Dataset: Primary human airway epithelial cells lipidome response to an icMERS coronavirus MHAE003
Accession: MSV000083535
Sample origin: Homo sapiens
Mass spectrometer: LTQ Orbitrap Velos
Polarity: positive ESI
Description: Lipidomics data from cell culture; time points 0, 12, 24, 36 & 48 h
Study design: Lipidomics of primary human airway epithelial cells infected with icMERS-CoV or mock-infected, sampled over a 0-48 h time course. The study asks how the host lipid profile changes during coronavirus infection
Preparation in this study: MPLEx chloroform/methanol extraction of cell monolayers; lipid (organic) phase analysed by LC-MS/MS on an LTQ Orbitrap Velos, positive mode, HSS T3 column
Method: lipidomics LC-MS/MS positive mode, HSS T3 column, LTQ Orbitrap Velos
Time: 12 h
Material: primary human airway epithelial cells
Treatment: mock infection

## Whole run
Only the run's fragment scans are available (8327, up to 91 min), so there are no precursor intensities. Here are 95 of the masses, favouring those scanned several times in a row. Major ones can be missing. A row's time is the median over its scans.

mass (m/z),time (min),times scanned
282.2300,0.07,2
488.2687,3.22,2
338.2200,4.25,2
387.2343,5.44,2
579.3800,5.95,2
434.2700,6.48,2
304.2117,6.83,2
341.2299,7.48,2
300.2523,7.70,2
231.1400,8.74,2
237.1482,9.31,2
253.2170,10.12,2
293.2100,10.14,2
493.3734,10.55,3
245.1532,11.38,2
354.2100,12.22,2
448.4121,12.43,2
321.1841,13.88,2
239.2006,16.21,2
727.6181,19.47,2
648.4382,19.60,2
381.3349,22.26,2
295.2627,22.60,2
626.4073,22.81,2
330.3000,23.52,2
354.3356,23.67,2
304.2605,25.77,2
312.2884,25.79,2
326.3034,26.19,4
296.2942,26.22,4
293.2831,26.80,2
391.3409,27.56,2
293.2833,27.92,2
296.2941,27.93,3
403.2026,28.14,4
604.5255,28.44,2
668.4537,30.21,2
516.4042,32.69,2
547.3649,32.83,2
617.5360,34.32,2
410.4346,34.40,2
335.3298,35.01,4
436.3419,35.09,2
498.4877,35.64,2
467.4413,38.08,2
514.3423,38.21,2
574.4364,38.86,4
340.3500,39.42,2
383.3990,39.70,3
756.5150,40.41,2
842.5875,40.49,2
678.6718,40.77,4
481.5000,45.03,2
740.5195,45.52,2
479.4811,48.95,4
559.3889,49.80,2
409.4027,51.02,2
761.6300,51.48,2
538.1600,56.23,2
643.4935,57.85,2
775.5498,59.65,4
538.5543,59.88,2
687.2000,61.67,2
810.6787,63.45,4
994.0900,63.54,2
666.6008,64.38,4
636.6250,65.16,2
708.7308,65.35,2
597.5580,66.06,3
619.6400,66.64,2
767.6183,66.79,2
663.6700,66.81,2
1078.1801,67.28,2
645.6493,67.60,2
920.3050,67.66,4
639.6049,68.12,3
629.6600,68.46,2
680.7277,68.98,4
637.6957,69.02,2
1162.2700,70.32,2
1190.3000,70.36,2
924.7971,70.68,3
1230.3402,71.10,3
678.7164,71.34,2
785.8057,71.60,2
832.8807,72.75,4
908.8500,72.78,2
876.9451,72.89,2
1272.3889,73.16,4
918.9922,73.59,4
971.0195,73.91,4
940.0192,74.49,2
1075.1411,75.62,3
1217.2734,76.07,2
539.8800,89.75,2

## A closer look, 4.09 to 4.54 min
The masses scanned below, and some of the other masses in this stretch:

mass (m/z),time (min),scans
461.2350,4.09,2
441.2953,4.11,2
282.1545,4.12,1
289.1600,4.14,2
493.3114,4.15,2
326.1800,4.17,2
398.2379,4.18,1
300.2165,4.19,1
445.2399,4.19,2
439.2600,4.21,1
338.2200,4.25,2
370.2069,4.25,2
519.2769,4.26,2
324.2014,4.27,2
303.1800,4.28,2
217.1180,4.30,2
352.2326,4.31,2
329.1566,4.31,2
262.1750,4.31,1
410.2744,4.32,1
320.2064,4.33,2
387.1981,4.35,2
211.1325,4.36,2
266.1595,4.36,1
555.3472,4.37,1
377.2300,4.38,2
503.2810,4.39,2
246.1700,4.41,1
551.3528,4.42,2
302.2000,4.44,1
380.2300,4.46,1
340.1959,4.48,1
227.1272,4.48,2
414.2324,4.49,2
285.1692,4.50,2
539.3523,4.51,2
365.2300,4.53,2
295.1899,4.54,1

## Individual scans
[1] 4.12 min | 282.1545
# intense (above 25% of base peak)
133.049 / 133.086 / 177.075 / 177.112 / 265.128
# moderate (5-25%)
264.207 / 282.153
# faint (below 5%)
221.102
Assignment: [M+NH4]+ of C11H20O7; best candidate, uncertain: 1,3,6,9,12,15-hexaoxacycloheptadecan-2-one, O=C1OCCOCCOCCOCCOCCO1. Class: Organic carbonic acids and derivatives.
Structure candidates for C11H20O7 [M+NH4]+, most likely first: 1,3,6,9,12,15-hexaoxacycloheptadecan-2-one, O=C1OCCOCCOCCOCCOCCO1: 0.69; 1,3,6,9,12,15-hexaoxacycloheptadecan-4-one, O=C1COCCOCCOCCOCCOCO1: 0.03; something else: 0.28
Annotated peaks: 133.049 C5H9O4+ (loss of C6H15NO3); 133.086 C6H13O3+ (loss of C5H11NO4); 177.075 C7H13O5+ (loss of C4H11NO2); 177.112 C8H17O4+ (loss of C3H7NO3); 265.128 C11H21O7+ (loss of NH3); 282.153 precursor

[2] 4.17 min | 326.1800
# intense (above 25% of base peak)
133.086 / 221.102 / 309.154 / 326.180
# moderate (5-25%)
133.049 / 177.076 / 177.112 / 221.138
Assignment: [M+NH4]+ of C13H24O8; best candidate, uncertain: 1,3,6,9,12,15,18-heptaoxacycloicosan-2-one, O=C1OCCOCCOCCOCCOCCOCCO1.
Structure candidates for C13H24O8 [M+NH4]+, most likely first: 1,3,6,9,12,15,18-heptaoxacycloicosan-2-one, O=C1OCCOCCOCCOCCOCCOCCO1: 0.70; 1,4,7,10,13,16-hexaoxacyclooctadecane-2-carboxylic acid, O=C(O)C1COCCOCCOCCOCCOCCO1: 0.05; something else: 0.25
Annotated peaks: 133.049 C5H9O4+ (loss of C8H19NO4); 133.086 C6H13O3+ (loss of C7H15NO5); 177.076 C7H13O5+ (loss of C6H15NO3); 177.112 C8H17O4+ (loss of C5H11NO4); 221.102 C9H17O6+ (loss of C4H11NO2); 221.138 C10H21O5+ (loss of C3H7NO3); 309.154 C13H25O8+ (loss of NH3); 326.180 precursor

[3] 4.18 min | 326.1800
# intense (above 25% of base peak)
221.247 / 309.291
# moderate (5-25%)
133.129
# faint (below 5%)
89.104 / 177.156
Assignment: Ion formula C13H28NO8+; adduct and structure open. This scan alone may not settle the call. Much of the strong signal is not assigned to this ion.

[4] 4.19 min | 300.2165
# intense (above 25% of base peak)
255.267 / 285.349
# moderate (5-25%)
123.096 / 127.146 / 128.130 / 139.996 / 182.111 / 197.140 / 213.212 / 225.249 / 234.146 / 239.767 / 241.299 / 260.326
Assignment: Best ion formula, uncertain: C16H30NO4+. This scan alone may not settle the call. Much of the strong signal is not assigned to this ion.

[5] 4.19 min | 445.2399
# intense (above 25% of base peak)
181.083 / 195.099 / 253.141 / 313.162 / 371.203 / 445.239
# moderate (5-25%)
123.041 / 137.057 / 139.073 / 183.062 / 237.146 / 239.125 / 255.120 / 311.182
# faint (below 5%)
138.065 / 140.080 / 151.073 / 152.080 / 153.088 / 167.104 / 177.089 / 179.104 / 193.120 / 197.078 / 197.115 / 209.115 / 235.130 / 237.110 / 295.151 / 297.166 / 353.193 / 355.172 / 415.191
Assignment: Best ion formula, uncertain: C20H38NaO9+.
Annotated peaks: 123.041 C5H8NaO2+; 137.057 C6H10NaO2+; 139.073 C6H12NaO2+; 151.073 C7H12NaO2+; 179.104 C9H16NaO2+; 181.083 C8H14NaO3+; 183.062 C7H12NaO4+; 193.120 C10H18NaO2+; 195.099 C9H16NaO3+; 197.078 C8H14NaO4+; 237.110 C11H18NaO4+; 237.146 C12H22NaO3+; 239.125 C11H20NaO4+; 253.141 C12H22NaO4+ (loss of C8H16O5); 255.120 C11H20NaO5+ (loss of C9H18O4); 295.151 C14H24NaO5+ (loss of C6H14O4); 297.166 C14H26NaO5+ (loss of C6H12O4); 311.182 C15H28NaO5+ (loss of C5H10O4); 313.162 C14H26NaO6+ (loss of C6H12O3); 371.203 C17H32NaO7+ (loss of C3H6O2); 445.239 precursor

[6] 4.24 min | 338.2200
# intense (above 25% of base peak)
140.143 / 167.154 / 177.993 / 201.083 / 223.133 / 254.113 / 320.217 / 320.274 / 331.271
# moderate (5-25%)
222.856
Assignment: Low-mass fragments fit 167.154 C10H19N2+, 140.143 C9H18N+.

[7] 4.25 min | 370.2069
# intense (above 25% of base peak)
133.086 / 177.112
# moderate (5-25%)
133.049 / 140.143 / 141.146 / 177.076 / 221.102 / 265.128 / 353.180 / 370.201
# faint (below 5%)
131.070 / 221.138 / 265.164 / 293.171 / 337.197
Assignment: Losses from the precursor: NH3 to 353.180. Ranked ion formulas (unconfirmed): C15H32NO9+, score 0.53. If C15H32NO9+: assigned product ions: 353.180 C15H29O9+, 265.128 C11H21O7+, 221.102 C9H17O6+, 177.112 C8H17O4+, 177.076 C7H13O5+, 133.086 C6H13O3+, 133.049 C5H9O4+.

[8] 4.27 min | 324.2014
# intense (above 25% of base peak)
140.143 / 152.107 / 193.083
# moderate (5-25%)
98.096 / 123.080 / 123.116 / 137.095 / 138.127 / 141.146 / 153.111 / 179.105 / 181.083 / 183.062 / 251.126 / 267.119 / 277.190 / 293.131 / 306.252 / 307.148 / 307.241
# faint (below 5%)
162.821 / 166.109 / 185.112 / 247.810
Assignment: Low-mass fragments fit 140.143 C9H18N+, 123.116 C9H15+, 98.096 C6H12N+.

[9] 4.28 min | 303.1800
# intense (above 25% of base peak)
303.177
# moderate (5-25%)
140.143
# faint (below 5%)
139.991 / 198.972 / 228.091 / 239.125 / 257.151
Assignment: Best ion formula, uncertain: C15H27O6+. This ion alone may not settle the call.

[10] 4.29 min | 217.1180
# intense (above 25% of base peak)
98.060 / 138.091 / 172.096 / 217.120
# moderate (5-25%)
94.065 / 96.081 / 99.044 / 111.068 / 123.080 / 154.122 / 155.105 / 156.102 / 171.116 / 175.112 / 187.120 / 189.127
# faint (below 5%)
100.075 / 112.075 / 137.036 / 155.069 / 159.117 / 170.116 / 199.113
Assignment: Losses from the precursor: CH3NO to 172.096. Ranked ion formulas (unconfirmed): C9H17N2O4+, score 0.80. The first would be C9H16N2O4 as [M+H]+. If C9H17N2O4+: assigned product ions: 172.096 C8H14NO3+, 156.102 C8H14NO2+, 138.091 C8H12NO+, 123.080 C8H11O+, 112.075 C6H10NO+, 99.044 C5H7O2+, 98.060 C5H8NO+, 96.081 C6H10N+, 94.065 C6H8N+.

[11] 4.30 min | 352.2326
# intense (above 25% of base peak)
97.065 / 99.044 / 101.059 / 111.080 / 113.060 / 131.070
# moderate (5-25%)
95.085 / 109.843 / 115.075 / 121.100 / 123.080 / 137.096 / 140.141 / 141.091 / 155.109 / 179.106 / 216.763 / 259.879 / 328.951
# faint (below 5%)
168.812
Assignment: Likely formula C16H30O7 ([M+NH4]+, ion C16H34NO7+).
Annotated peaks: 95.085 C7H11+; 97.065 C6H9O+; 99.044 C5H7O2+; 101.059 C5H9O2+; 111.080 C7H11O+; 113.060 C6H9O2+; 115.075 C6H11O2+; 121.100 C9H13+; 123.080 C8H11O+; 131.070 C6H11O3+; 137.096 C9H13O+; 141.091 C8H13O2+; 179.106 C11H15O2+

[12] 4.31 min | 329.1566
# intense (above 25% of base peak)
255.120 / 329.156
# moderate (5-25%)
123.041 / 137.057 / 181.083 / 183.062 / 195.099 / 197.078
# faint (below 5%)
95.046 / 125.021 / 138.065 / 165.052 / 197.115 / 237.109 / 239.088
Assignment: Ranked ion formulas (unconfirmed): C14H26NaO7+, score 0.10.

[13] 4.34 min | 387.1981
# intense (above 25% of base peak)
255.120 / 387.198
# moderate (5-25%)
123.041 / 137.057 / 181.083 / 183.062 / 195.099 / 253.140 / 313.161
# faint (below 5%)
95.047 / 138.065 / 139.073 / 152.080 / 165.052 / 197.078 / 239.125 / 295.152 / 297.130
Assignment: Likely formula C17H32O8 ([M+Na]+, ion C17H32NaO8+).
Annotated peaks: 95.047 C4H8NaO+; 123.041 C5H8NaO2+; 137.057 C6H10NaO2+; 139.073 C6H12NaO2+; 181.083 C8H14NaO3+; 183.062 C7H12NaO4+; 195.099 C9H16NaO3+ (loss of C8H16O5); 197.078 C8H14NaO4+ (loss of C9H18O4); 239.125 C11H20NaO4+ (loss of C6H12O4); 253.140 C12H22NaO4+ (loss of C5H10O4); 255.120 C11H20NaO5+ (loss of C6H12O3); 313.161 C14H26NaO6+ (loss of C3H6O2); 387.198 precursor

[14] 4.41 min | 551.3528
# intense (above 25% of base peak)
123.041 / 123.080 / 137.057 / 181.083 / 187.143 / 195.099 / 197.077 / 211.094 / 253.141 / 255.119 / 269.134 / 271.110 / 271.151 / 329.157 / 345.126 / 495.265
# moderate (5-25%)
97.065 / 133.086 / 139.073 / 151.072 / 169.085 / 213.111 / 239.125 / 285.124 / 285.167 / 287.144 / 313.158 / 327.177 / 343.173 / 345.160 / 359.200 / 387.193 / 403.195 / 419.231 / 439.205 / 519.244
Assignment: Low-mass fragments fit 97.065 C6H9O+.

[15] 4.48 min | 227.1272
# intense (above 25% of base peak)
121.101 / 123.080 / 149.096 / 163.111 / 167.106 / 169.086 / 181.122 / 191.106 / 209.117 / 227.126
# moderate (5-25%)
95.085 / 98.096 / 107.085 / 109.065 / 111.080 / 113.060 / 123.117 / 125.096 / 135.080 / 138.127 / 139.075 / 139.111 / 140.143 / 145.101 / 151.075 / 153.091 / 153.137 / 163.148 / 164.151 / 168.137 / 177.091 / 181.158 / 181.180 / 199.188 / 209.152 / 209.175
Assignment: Likely formula C12H18O4 ([M+H]+, ion C12H19O4+).
Annotated peaks: 95.085 C7H11+ (loss of C5H8O4); 107.085 C8H11+ (loss of C4H8O4); 109.065 C7H9O+ (loss of C5H10O3); 111.080 C7H11O+ (loss of C5H8O3); 113.060 C6H9O2+ (loss of C6H10O2); 121.101 C9H13+ (loss of C3H6O4); 123.080 C8H11O+ (loss of C4H8O3); 123.117 C9H15+ (loss of C3H4O4); 125.096 C8H13O+ (loss of C4H6O3); 135.080 C9H11O+ (loss of C3H8O3); 139.075 C8H11O2+ (loss of C4H8O2); 139.111 C9H15O+ (loss of C3H4O3); 145.101 C11H13+; 149.096 C10H13O+ (loss of C2H6O3); 151.075 C9H11O2+ (loss of C3H8O2); 153.091 C9H13O2+ (loss of C3H6O2); 163.111 C11H15O+ (loss of CH2O2 + H2O); 167.106 C10H15O2+ (loss of C2H4O2); 169.086 C9H13O3+ (loss of C3H6O); 177.091 C11H13O2+; 181.122 C11H17O2+ (loss of CH2O2); 191.106 C12H15O2+ (loss of 2 H2O); 209.117 C12H17O3+ (loss of H2O); 227.126 precursor

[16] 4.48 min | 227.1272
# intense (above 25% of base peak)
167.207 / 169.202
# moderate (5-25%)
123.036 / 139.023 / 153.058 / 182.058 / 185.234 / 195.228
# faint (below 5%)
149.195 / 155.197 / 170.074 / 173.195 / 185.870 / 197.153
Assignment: Ion formula C12H19O4+; adduct and structure open. This scan alone may not settle the call. Much of the strong signal is not assigned to this ion.

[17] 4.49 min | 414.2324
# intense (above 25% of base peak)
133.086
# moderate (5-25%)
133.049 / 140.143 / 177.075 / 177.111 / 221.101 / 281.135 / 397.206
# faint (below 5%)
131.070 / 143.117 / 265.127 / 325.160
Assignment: Low-mass fragments fit 140.143 C9H18N+.

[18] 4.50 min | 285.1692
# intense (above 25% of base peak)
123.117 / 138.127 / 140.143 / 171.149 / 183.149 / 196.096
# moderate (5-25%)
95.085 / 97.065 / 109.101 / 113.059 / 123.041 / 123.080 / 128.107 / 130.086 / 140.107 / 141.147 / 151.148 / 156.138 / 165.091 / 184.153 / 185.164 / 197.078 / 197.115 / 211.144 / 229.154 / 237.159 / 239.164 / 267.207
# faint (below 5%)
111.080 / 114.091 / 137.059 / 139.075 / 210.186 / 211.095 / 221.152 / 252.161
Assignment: Losses from the precursor: C6H10O5 to 123.117. Low-mass fragments fit 151.148 C11H19+, 140.143 C9H18N+, 140.107 C8H14NO+, 138.127 C9H16N+, 123.117 C9H15+, 109.101 C8H13+, 97.065 C6H9O+, 95.085 C7H11+.

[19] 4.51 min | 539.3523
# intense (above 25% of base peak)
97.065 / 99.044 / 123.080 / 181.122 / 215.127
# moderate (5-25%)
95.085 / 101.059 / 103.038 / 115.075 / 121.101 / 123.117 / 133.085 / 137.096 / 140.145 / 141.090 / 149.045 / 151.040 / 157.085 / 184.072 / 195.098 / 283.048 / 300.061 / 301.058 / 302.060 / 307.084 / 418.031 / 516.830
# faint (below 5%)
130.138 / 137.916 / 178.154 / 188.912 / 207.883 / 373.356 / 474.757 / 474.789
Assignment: Low-mass fragments fit 123.117 C9H15+, 121.101 C9H13+, 115.075 C6H11O2+, 103.038 C4H7O3+, 95.085 C7H11+. Ranked ion formulas (unconfirmed): C25H51N2O10+, score 0.11.

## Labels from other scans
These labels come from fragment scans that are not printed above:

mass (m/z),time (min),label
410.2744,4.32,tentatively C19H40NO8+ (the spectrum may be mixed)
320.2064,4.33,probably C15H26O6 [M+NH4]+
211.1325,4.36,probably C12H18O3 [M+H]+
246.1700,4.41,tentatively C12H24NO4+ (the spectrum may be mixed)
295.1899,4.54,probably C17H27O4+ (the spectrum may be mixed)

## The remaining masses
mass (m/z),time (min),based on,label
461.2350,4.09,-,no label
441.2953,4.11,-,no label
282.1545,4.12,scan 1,"tentatively 1,3,6,9,12,15-hexaoxacycloheptadecan-2-one, C11H20O7 [M+NH4]+, usually a lab contaminant"
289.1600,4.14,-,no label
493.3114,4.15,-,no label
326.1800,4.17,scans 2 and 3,"tentatively 1,3,6,9,12,15,18-heptaoxacycloicosan-2-one, C13H24O8 [M+NH4]+, usually a lab contaminant"
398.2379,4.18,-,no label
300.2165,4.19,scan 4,tentatively C16H30NO4+ (the spectrum may be mixed)
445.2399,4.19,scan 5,tentatively C20H38NaO9+
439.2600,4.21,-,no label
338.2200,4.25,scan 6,no label
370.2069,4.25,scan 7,no label
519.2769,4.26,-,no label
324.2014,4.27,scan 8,no label
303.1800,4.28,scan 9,tentatively C15H27O6+
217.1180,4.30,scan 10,no label
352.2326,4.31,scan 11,probably C16H30O7 [M+NH4]+
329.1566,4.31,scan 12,no label
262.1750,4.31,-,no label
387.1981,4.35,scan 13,probably C17H32O8 [M+Na]+
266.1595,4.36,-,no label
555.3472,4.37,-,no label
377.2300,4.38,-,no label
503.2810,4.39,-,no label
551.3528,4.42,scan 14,no label
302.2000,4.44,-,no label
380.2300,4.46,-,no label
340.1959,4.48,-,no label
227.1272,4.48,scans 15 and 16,probably C12H18O4 [M+H]+
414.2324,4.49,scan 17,no label
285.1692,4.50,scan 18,no label
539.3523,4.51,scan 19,no label
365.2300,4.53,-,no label